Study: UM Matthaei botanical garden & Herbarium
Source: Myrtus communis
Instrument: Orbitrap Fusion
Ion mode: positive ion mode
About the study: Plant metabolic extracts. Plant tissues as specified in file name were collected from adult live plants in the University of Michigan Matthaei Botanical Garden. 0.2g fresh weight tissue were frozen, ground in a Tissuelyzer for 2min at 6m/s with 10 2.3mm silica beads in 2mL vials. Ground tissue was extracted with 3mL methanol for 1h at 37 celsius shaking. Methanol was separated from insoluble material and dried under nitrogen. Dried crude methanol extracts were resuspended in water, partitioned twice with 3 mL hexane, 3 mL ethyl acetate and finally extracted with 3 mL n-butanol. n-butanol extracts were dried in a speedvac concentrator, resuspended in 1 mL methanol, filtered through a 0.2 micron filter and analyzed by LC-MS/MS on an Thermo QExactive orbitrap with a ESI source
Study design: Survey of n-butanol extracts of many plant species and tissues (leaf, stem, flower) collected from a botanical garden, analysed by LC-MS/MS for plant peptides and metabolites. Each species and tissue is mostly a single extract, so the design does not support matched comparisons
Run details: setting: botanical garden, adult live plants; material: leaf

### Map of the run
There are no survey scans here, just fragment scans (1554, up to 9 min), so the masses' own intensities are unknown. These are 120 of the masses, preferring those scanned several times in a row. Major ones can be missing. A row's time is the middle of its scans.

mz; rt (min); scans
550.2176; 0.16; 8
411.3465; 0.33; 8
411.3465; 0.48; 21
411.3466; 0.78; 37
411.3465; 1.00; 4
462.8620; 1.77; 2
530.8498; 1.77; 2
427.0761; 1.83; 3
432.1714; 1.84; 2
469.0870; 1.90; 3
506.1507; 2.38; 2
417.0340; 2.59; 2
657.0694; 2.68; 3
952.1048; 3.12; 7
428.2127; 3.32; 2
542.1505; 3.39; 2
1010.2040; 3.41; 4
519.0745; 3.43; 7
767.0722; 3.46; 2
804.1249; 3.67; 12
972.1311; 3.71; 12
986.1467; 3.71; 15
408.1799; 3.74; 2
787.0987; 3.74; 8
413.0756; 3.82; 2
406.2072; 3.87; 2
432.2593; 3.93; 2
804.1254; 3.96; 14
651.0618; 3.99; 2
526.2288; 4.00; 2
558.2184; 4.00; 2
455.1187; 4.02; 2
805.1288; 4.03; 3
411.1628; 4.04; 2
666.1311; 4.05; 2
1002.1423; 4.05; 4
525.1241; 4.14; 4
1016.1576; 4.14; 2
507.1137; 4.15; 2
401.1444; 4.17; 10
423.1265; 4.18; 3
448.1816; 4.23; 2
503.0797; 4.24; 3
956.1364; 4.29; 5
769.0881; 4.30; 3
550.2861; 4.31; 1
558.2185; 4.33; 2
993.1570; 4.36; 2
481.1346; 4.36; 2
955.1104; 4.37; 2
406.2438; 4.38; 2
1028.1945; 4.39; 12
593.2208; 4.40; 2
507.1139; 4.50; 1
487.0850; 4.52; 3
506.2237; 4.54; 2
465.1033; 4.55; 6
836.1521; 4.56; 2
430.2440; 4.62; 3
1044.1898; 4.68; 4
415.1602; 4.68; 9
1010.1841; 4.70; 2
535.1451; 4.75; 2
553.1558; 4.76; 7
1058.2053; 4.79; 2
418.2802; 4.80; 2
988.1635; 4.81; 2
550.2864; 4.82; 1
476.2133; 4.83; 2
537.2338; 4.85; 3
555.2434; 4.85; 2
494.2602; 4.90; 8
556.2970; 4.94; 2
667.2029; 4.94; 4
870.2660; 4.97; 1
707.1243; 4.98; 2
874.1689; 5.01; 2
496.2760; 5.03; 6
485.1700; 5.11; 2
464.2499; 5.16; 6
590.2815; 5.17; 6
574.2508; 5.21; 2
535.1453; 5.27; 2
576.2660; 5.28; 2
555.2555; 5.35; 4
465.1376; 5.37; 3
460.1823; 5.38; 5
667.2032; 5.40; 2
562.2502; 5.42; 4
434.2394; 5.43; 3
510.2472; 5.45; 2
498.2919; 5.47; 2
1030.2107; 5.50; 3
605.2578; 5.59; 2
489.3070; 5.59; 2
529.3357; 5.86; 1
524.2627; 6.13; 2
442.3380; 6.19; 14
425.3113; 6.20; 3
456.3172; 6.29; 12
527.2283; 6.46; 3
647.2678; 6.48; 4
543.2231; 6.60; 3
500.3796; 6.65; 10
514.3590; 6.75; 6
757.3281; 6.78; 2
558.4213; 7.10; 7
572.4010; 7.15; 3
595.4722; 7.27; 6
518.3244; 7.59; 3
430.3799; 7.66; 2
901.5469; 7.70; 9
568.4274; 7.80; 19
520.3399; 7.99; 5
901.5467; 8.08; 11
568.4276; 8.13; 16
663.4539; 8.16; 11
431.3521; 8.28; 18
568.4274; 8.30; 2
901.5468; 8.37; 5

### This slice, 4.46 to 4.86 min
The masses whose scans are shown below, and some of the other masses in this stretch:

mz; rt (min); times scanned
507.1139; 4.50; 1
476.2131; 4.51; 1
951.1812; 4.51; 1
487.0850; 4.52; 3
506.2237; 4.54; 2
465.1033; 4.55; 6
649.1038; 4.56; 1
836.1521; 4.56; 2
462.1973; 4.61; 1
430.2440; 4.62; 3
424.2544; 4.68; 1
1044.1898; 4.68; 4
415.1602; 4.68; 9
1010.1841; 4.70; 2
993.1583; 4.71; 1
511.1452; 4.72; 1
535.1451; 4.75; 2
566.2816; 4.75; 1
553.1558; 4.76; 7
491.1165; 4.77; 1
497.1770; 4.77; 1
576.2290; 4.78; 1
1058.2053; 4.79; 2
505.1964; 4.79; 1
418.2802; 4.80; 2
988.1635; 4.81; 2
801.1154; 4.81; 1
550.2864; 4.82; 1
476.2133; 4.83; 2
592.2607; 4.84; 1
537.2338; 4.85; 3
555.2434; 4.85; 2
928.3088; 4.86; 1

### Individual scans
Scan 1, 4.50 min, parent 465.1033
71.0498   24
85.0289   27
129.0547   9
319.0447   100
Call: Putatively Myricitrin (C21H20O12, [M+H]+): CC1OC(Oc2c(-c3cc(O)c(O)c(O)c3)oc3cc(O)cc(O)c3c2=O)C(O)C(O)C1O Isomers are not excluded.
Peak assignments: m/z 71.0498 C4H7O+; m/z 85.0289 C4H5O2+; m/z 129.0547 C6H9O3+; m/z 319.0447 C15H11O8+

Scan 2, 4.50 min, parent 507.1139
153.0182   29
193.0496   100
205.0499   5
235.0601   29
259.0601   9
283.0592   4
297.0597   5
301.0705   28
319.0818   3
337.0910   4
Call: C23H23O13+; most likely C23H22O13 as [M+H]+. No structure assigned.
Chance of each structure for C23H22O13 [M+H]+: Cc1cc(=O)c2c(O)cc(O)c(C3OC(COC(=O)c4cc(O)c(O)c(O)c4)C(O)C(O)C3O)c2o1, p=0.15; Cc1cc(=O)c2c(O)c(C3OC(COC(=O)c4cc(O)c(O)c(O)c4)C(O)C(O)C3O)c(O)cc2o1 (in silico), p=0.04; not listed, p=0.81
Peak assignments: m/z 153.0182 C7H5O4+; m/z 193.0496 C10H9O4+; m/z 205.0499 C11H9O4+; m/z 235.0601 C12H11O5+; m/z 259.0601 C14H11O5+; m/z 301.0705 C16H13O6+

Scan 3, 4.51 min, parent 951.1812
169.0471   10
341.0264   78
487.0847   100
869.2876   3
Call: Elutes with scan 1, and together they fit one molecule, C21H20O12, as [M+H]+ there and [2M+Na]+ here. So this ion is probably C42H40NaO24+.
Peak assignments: m/z 169.0471 C6H10NaO4+; m/z 341.0264 C15H10NaO8+; m/z 487.0847 C21H20NaO12+

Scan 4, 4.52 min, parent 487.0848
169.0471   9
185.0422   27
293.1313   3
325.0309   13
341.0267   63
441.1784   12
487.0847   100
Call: Comes out with scan 1, and the two masses fit one molecule, C21H20O12, as [M+H]+ there and [M+Na]+ here. Likely Myricitrin, CC1OC(Oc2c(-c3cc(O)c(O)c(O)c3)oc3cc(O)cc(O)c3c2=O)C(O)C(O)C1O or a close isomer (C21H20O12, [M+Na]+). Class: Flavonoids.
Peak assignments: m/z 169.0471 C6H10NaO4+; m/z 185.0422 C6H10NaO5+; m/z 341.0267 C15H10NaO8+; m/z 487.0847 C21H20NaO12+ precursor

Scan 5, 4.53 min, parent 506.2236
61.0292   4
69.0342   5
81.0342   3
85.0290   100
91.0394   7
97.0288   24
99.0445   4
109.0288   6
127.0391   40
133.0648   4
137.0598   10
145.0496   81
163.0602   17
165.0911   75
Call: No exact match. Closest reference: Glucopyranoside, 2-hydroxy-4-(2-propen-1-yl)phenyl 6-O-beta-D-glucopyranosyl-, CC=Cc1ccc(OC2OC(COC3OC(CO)C(O)C(O)C3O)C(O)C(O)C2O)c(O)c1 ([M+NH4]+ 492.2076), shifted by +14.0157 (+CH2). So [M+NH4]+ of C22H32O12. Probably one more CH2 (methylated form or homolog); the site is not known. The formula is firmer than the structure.
Peak assignments: m/z 81.0342 C5H5O+; m/z 85.0290 C4H5O2+; m/z 91.0394 C3H7O3+; m/z 97.0288 C5H5O2+; m/z 99.0445 C5H7O2+; m/z 109.0288 C6H5O2+; m/z 127.0391 C6H7O3+; m/z 133.0648 C9H9O+; m/z 137.0598 C8H9O2+; m/z 145.0496 C6H9O4+; m/z 163.0602 C6H11O5+; m/z 165.0911 C10H13O2+

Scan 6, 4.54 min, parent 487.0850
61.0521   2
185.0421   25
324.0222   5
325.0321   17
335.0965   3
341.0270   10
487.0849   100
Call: Appears at about the same time as scan 1, and together they fit one molecule, C21H20O12, as [M+H]+ there and [M+Na]+ here. Going by this scan only: [M+Na]+ of C21H20O12; a weak lead is Hyperoside, O=c1c(OC2OC(CO)C(O)C(O)C2O)c(-c2ccc(O)c(O)c2)oc2cc(O)cc(O)c12 or something close to it. Class: Flavonoids.
Peak assignments: m/z 185.0421 C6H10NaO5+; m/z 325.0321 C15H10NaO7+; m/z 341.0270 C15H10NaO8+; m/z 487.0849 C21H20NaO12+ precursor

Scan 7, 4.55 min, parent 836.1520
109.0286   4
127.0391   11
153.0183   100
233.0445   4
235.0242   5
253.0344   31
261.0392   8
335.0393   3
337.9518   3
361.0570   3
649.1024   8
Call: C35H34NO23+; most likely C35H30O23 as [M+NH4]+. No structure assigned. Class: Tannins.
Peak assignments: m/z 127.0391 C6H7O3+; m/z 153.0183 C7H5O4+; m/z 233.0445 C12H9O5+; m/z 235.0242 C11H7O6+; m/z 253.0344 C11H9O7+; m/z 261.0392 C13H9O6+; m/z 649.1024 C28H25O18+

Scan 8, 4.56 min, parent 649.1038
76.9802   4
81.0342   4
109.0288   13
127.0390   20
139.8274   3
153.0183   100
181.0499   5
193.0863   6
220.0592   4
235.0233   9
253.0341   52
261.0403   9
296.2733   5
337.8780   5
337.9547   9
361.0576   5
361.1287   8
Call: C28H25O18+; most likely C28H24O18 as [M+H]+. No structure assigned.
Chance of each structure for C28H24O18 [M+H]+: O=C(O)C1(O)CC(O)(C(=O)c2cc(O)c(O)c(O)c2)C(O)(C(=O)c2cc(O)c(O)c(O)c2)C(O)(C(=O)c2cc(O)c(O)c(O)c2)C1, p=0.17; O=C(O)C1(O)CC(O)C(O)C(O)(C(=O)c2cc(O)c(O)c(O)c2)C1(C(=O)c1cc(O)c(O)c(O)c1)C(=O)c1cc(O)c(O)c(O)c1, p=0.05; 3,4,5-tri-O-galloylquinic acid, O=C(OC1CC(O)(C(=O)O)CC(OC(=O)c2cc(O)c(O)c(O)c2)C1OC(=O)c1cc(O)c(O)c(O)c1)c1cc(O)c(O)c(O)c1, p=0.03; not listed, p=0.75
Peak assignments: m/z 81.0342 C5H5O+; m/z 109.0288 C6H5O2+; m/z 127.0390 C6H7O3+; m/z 153.0183 C7H5O4+; m/z 181.0499 C9H9O4+; m/z 193.0863 C11H13O3+; m/z 235.0233 C11H7O6+; m/z 253.0341 C11H9O7+; m/z 261.0403 C13H9O6+; m/z 361.0576 C17H13O9+

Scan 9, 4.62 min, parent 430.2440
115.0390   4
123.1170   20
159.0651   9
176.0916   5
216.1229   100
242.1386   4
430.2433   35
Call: [M+H]+ of C21H35NO8, probably COC(=O)CCC(=O)OCCN1C(C)(C)CC(OC(=O)CCC(=O)OC)CC1(C)C. Class: Carboxylic acids and derivatives.
Chance of each structure for C21H35NO8 [M+H]+: COC(=O)CCC(=O)OCCN1C(C)(C)CC(OC(=O)CCC(=O)OC)CC1(C)C, p=0.77; not listed, p=0.23
Peak assignments: m/z 115.0390 C5H7O3+; m/z 123.1170 C9H15+; m/z 159.0651 C7H11O4+; m/z 176.0916 C7H14NO4+; m/z 216.1229 C10H18NO4+; m/z 242.1386 C12H20NO4+; m/z 430.2433 C21H36NO8+ precursor

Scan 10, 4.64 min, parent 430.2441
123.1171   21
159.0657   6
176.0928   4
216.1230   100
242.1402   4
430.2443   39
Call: [M+H]+ of C21H35NO8, probably COC(=O)CCC(=O)OCCN1C(C)(C)CC(OC(=O)CCC(=O)OC)CC1(C)C.
Chance of each structure for C21H35NO8 [M+H]+: COC(=O)CCC(=O)OCCN1C(C)(C)CC(OC(=O)CCC(=O)OC)CC1(C)C, p=0.77; not listed, p=0.23
Peak assignments: m/z 123.1171 C9H15+; m/z 159.0657 C7H11O4+; m/z 176.0928 C7H14NO4+; m/z 216.1230 C10H18NO4+; m/z 430.2443 C21H36NO8+ precursor

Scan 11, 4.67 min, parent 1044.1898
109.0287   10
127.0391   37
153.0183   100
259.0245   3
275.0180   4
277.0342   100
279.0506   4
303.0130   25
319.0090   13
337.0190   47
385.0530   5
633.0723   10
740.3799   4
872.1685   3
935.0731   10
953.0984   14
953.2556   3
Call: Fragments with one fitting formula: 127.0391 C6H7O3+, 109.0287 C6H5O2+.

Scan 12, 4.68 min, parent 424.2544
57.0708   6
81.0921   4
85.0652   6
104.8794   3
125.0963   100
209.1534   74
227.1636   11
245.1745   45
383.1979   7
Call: Tentative composition C19H38NO9+. Another ion of the same compound would help confirm this.
Peak assignments: m/z 57.0708 C4H9+; m/z 85.0652 C5H9O+; m/z 125.0963 C8H13O+; m/z 209.1534 C13H21O2+; m/z 245.1745 C13H25O4+

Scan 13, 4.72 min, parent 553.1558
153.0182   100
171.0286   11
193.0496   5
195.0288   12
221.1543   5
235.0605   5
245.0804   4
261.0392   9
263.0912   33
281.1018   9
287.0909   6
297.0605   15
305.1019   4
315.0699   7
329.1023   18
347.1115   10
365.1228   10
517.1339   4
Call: C25H29O14+; most likely C25H28O14 as [M+H]+. No structure assigned.
Peak assignments: m/z 153.0182 C7H5O4+; m/z 171.0286 C7H7O5+; m/z 193.0496 C10H9O4+; m/z 195.0288 C9H7O5+; m/z 221.1543 C14H21O2+; m/z 235.0605 C12H11O5+; m/z 261.0392 C13H9O6+; m/z 263.0912 C14H15O5+; m/z 281.1018 C14H17O6+; m/z 287.0909 C16H15O5+; m/z 297.0605 C13H13O8+; m/z 305.1019 C16H17O6+; m/z 329.1023 C18H17O6+; m/z 365.1228 C18H21O8+; m/z 517.1339 C25H25O12+

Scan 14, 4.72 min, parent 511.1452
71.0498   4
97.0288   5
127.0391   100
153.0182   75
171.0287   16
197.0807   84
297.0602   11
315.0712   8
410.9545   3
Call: The ion is C23H27O13+.
Peak assignments: m/z 97.0288 C5H5O2+; m/z 127.0391 C6H7O3+; m/z 153.0182 C7H5O4+; m/z 171.0287 C7H7O5+; m/z 197.0807 C10H13O4+; m/z 297.0602 C13H13O8+; m/z 315.0712 C13H15O9+

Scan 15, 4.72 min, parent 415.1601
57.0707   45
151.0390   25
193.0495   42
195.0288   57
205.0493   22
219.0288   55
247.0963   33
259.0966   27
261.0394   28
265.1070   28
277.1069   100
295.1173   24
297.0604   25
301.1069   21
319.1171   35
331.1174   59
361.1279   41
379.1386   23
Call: C19H27O10+; most likely C19H26O10 as [M+H]+. No structure assigned.
Peak assignments: m/z 57.0707 C4H9+; m/z 151.0390 C8H7O3+; m/z 193.0495 C10H9O4+; m/z 195.0288 C9H7O5+; m/z 205.0493 C11H9O4+; m/z 219.0288 C11H7O5+; m/z 247.0963 C14H15O4+; m/z 265.1070 C14H17O5+; m/z 277.1069 C15H17O5+; m/z 295.1173 C15H19O6+; m/z 297.0604 C13H13O8+; m/z 301.1069 C17H17O5+; m/z 319.1171 C17H19O6+; m/z 331.1174 C18H19O6+; m/z 361.1279 C19H21O7+; m/z 379.1386 C19H23O8+

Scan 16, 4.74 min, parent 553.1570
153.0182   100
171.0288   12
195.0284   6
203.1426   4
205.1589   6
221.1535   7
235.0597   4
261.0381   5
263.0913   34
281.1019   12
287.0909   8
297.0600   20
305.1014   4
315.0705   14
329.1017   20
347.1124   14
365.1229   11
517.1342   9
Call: C25H29O14+; most likely C25H28O14 as [M+H]+. No structure assigned. Class: Organooxygen compounds.
Peak assignments: m/z 153.0182 C7H5O4+; m/z 171.0288 C7H7O5+; m/z 195.0284 C9H7O5+; m/z 205.1589 C14H21O+; m/z 221.1535 C14H21O2+; m/z 263.0913 C14H15O5+; m/z 281.1019 C14H17O6+; m/z 287.0909 C16H15O5+; m/z 297.0600 C13H13O8+; m/z 315.0705 C13H15O9+; m/z 329.1017 C18H17O6+; m/z 347.1124 C18H19O7+; m/z 365.1229 C18H21O8+; m/z 517.1342 C25H25O12+

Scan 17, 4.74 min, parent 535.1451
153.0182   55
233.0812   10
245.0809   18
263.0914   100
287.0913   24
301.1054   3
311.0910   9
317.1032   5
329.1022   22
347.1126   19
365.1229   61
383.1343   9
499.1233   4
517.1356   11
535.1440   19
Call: Elutes with scan 13, and the two masses fit one molecule, C25H28O14, as [M+H]+ there and [M+H-H2O]+ here. That would make the ion C25H27O13+.
Peak assignments: m/z 153.0182 C7H5O4+; m/z 233.0812 C13H13O4+; m/z 245.0809 C14H13O4+; m/z 263.0914 C14H15O5+; m/z 287.0913 C16H15O5+; m/z 311.0910 C18H15O5+; m/z 317.1032 C17H17O6+; m/z 329.1022 C18H17O6+; m/z 347.1126 C18H19O7+; m/z 365.1229 C18H21O8+; m/z 383.1343 C18H23O9+; m/z 499.1233 C25H23O11+; m/z 517.1356 C25H25O12+; m/z 535.1440 C25H27O13+ precursor

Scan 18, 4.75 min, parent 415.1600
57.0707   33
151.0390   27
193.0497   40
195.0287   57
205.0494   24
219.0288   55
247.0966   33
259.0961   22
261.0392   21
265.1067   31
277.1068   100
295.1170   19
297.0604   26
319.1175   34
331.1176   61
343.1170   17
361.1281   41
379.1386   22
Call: C19H27O10+; most likely C19H26O10 as [M+H]+. No structure assigned. Class: Organooxygen compounds.
Peak assignments: m/z 57.0707 C4H9+; m/z 151.0390 C8H7O3+; m/z 193.0497 C10H9O4+; m/z 195.0287 C9H7O5+; m/z 205.0494 C11H9O4+; m/z 219.0288 C11H7O5+; m/z 247.0966 C14H15O4+; m/z 265.1067 C14H17O5+; m/z 277.1068 C15H17O5+; m/z 295.1170 C15H19O6+; m/z 297.0604 C13H13O8+; m/z 319.1175 C17H19O6+; m/z 331.1176 C18H19O6+; m/z 343.1170 C19H19O6+; m/z 361.1281 C19H21O7+; m/z 379.1386 C19H23O8+

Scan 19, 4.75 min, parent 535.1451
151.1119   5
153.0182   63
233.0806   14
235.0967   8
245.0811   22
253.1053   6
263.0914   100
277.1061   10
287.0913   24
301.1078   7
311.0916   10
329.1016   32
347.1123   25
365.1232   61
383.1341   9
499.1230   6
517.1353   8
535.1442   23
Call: Elutes with scan 13, and the two masses fit one molecule, C25H28O14, as [M+H]+ there and [M+H-H2O]+ here. So this ion is probably C25H27O13+.
Peak assignments: m/z 151.1119 C10H15O+; m/z 153.0182 C7H5O4+; m/z 233.0806 C13H13O4+; m/z 235.0967 C13H15O4+; m/z 245.0811 C14H13O4+; m/z 263.0914 C14H15O5+; m/z 287.0913 C16H15O5+; m/z 301.1078 C17H17O5+; m/z 311.0916 C18H15O5+; m/z 329.1016 C18H17O6+; m/z 347.1123 C18H19O7+; m/z 365.1232 C18H21O8+; m/z 383.1341 C18H23O9+; m/z 499.1230 C25H23O11+; m/z 517.1353 C25H25O12+; m/z 535.1442 C25H27O13+ precursor

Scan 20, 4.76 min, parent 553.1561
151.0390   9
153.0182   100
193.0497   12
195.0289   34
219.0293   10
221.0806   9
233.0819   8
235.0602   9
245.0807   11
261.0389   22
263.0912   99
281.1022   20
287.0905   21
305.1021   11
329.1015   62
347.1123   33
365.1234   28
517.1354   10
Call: C25H29O14+; most likely C25H28O14 as [M+H]+. No structure assigned. Class: Organooxygen compounds.
Peak assignments: m/z 151.0390 C8H7O3+; m/z 153.0182 C7H5O4+; m/z 193.0497 C10H9O4+; m/z 195.0289 C9H7O5+; m/z 219.0293 C11H7O5+; m/z 221.0806 C12H13O4+; m/z 233.0819 C13H13O4+; m/z 235.0602 C12H11O5+; m/z 245.0807 C14H13O4+; m/z 261.0389 C13H9O6+; m/z 263.0912 C14H15O5+; m/z 281.1022 C14H17O6+; m/z 305.1021 C16H17O6+; m/z 329.1015 C18H17O6+; m/z 347.1123 C18H19O7+; m/z 365.1234 C18H21O8+; m/z 517.1354 C25H25O12+

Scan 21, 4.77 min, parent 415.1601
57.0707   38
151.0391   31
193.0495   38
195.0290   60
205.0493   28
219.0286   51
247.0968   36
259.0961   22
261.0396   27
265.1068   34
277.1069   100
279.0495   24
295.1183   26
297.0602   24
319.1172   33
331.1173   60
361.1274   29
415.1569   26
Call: C19H27O10+; most likely C19H26O10 as [M+H]+. No structure assigned. Class: Organooxygen compounds.
Peak assignments: m/z 57.0707 C4H9+; m/z 151.0391 C8H7O3+; m/z 193.0495 C10H9O4+; m/z 195.0290 C9H7O5+; m/z 205.0493 C11H9O4+; m/z 219.0286 C11H7O5+; m/z 247.0968 C14H15O4+; m/z 265.1068 C14H17O5+; m/z 277.1069 C15H17O5+; m/z 295.1183 C15H19O6+; m/z 297.0602 C13H13O8+; m/z 319.1172 C17H19O6+; m/z 331.1173 C18H19O6+; m/z 361.1274 C19H21O7+; m/z 415.1569 C19H27O10+ precursor

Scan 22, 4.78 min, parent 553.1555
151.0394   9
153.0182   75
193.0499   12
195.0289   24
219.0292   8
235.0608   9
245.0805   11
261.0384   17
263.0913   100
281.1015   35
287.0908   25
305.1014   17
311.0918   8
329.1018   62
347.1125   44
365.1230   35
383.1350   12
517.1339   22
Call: C25H29O14+; most likely C25H28O14 as [M+H]+. No structure assigned. Class: Organooxygen compounds.
Peak assignments: m/z 151.0394 C8H7O3+; m/z 153.0182 C7H5O4+; m/z 193.0499 C10H9O4+; m/z 195.0289 C9H7O5+; m/z 219.0292 C11H7O5+; m/z 235.0608 C12H11O5+; m/z 245.0805 C14H13O4+; m/z 263.0913 C14H15O5+; m/z 281.1015 C14H17O6+; m/z 287.0908 C16H15O5+; m/z 305.1014 C16H17O6+; m/z 311.0918 C18H15O5+; m/z 329.1018 C18H17O6+; m/z 347.1125 C18H19O7+; m/z 365.1230 C18H21O8+; m/z 383.1350 C18H23O9+; m/z 517.1339 C25H25O12+

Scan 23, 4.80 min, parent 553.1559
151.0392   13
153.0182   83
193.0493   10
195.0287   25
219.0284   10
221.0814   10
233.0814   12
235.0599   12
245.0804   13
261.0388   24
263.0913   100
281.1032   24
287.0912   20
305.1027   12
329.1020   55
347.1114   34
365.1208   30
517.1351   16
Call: C25H29O14+; most likely C25H28O14 as [M+H]+. No structure assigned. Class: Organooxygen compounds.
Peak assignments: m/z 151.0392 C8H7O3+; m/z 153.0182 C7H5O4+; m/z 193.0493 C10H9O4+; m/z 195.0287 C9H7O5+; m/z 219.0284 C11H7O5+; m/z 221.0814 C12H13O4+; m/z 233.0814 C13H13O4+; m/z 235.0599 C12H11O5+; m/z 245.0804 C14H13O4+; m/z 261.0388 C13H9O6+; m/z 263.0913 C14H15O5+; m/z 281.1032 C14H17O6+; m/z 287.0912 C16H15O5+; m/z 305.1027 C16H17O6+; m/z 329.1020 C18H17O6+; m/z 517.1351 C25H25O12+

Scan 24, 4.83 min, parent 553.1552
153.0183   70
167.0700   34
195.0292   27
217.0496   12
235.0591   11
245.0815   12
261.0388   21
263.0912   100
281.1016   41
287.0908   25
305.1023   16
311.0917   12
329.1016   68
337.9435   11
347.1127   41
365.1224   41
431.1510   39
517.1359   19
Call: C25H29O14+; most likely C25H28O14 as [M+H]+. No structure assigned. Class: Organooxygen compounds.
Peak assignments: m/z 153.0183 C7H5O4+; m/z 167.0700 C9H11O3+; m/z 195.0292 C9H7O5+; m/z 217.0496 C12H9O4+; m/z 245.0815 C14H13O4+; m/z 263.0912 C14H15O5+; m/z 281.1016 C14H17O6+; m/z 287.0908 C16H15O5+; m/z 305.1023 C16H17O6+; m/z 311.0917 C18H15O5+; m/z 329.1016 C18H17O6+; m/z 347.1127 C18H19O7+; m/z 365.1224 C18H21O8+; m/z 517.1359 C25H25O12+

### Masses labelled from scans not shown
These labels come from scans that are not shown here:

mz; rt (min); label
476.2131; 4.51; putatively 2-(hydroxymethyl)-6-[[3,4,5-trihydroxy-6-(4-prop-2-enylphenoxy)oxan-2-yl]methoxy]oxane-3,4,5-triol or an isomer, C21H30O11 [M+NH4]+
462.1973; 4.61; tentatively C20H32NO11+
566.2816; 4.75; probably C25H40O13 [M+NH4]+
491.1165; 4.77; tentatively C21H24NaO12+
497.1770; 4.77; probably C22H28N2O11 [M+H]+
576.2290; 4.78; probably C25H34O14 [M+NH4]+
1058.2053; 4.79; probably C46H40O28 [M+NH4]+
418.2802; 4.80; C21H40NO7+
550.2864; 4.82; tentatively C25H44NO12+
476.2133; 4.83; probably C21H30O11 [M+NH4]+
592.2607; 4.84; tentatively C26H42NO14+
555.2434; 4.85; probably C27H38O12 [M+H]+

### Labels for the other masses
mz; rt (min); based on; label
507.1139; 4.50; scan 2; probably C23H22O13 [M+H]+
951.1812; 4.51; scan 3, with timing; probably [2M+Na]+ of the molecule that gives 465.1033 (putatively Myricitrin or an isomer)
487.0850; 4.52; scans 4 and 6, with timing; probably [M+Na]+ of the molecule that gives 465.1033 (putatively Myricitrin or an isomer)
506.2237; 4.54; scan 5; probably C22H32O12 [M+NH4]+
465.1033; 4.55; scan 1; putatively Myricitrin or an isomer, C21H20O12 [M+H]+
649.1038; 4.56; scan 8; probably C28H24O18 [M+H]+
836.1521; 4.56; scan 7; probably C35H30O23 [M+NH4]+
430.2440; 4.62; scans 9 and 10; likely COC(=O)CCC(=O)OCCN1C(C)(C)CC(OC(=O)CCC(=O)OC)CC1(C)C, C21H35NO8 [M+H]+, usually a lab contaminant
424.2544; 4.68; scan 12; tentatively C19H38NO9+
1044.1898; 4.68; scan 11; unassigned
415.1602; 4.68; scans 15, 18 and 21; probably C19H26O10 [M+H]+
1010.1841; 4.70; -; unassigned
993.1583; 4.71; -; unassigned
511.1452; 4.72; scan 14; C23H27O13+
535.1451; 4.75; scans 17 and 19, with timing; probably [M+H-H2O]+ of the molecule that gives 553.1558 (C25H28O14)
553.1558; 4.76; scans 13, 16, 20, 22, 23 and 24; probably C25H28O14 [M+H]+
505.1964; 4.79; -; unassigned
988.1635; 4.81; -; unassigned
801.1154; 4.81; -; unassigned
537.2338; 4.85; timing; probably [M+H-H2O]+ of the molecule that gives 555.2434 (C27H38O12)
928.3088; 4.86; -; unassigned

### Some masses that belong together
- At 4.55 min, 3 masses probably come from one molecule, putatively Myricitrin or an isomer (C21H20O12): 465.1033 [M+H]+, 487.0850 [M+Na]+ and 951.1812 [2M+Na]+.
- At 4.76 min, 2 masses probably come from one molecule, C25H28O14: 553.1558 [M+H]+ and 535.1451 [M+H-H2O]+.
- At 4.85 min, 2 masses probably come from one molecule, C27H38O12: 555.2434 [M+H]+ and 537.2338 [M+H-H2O]+.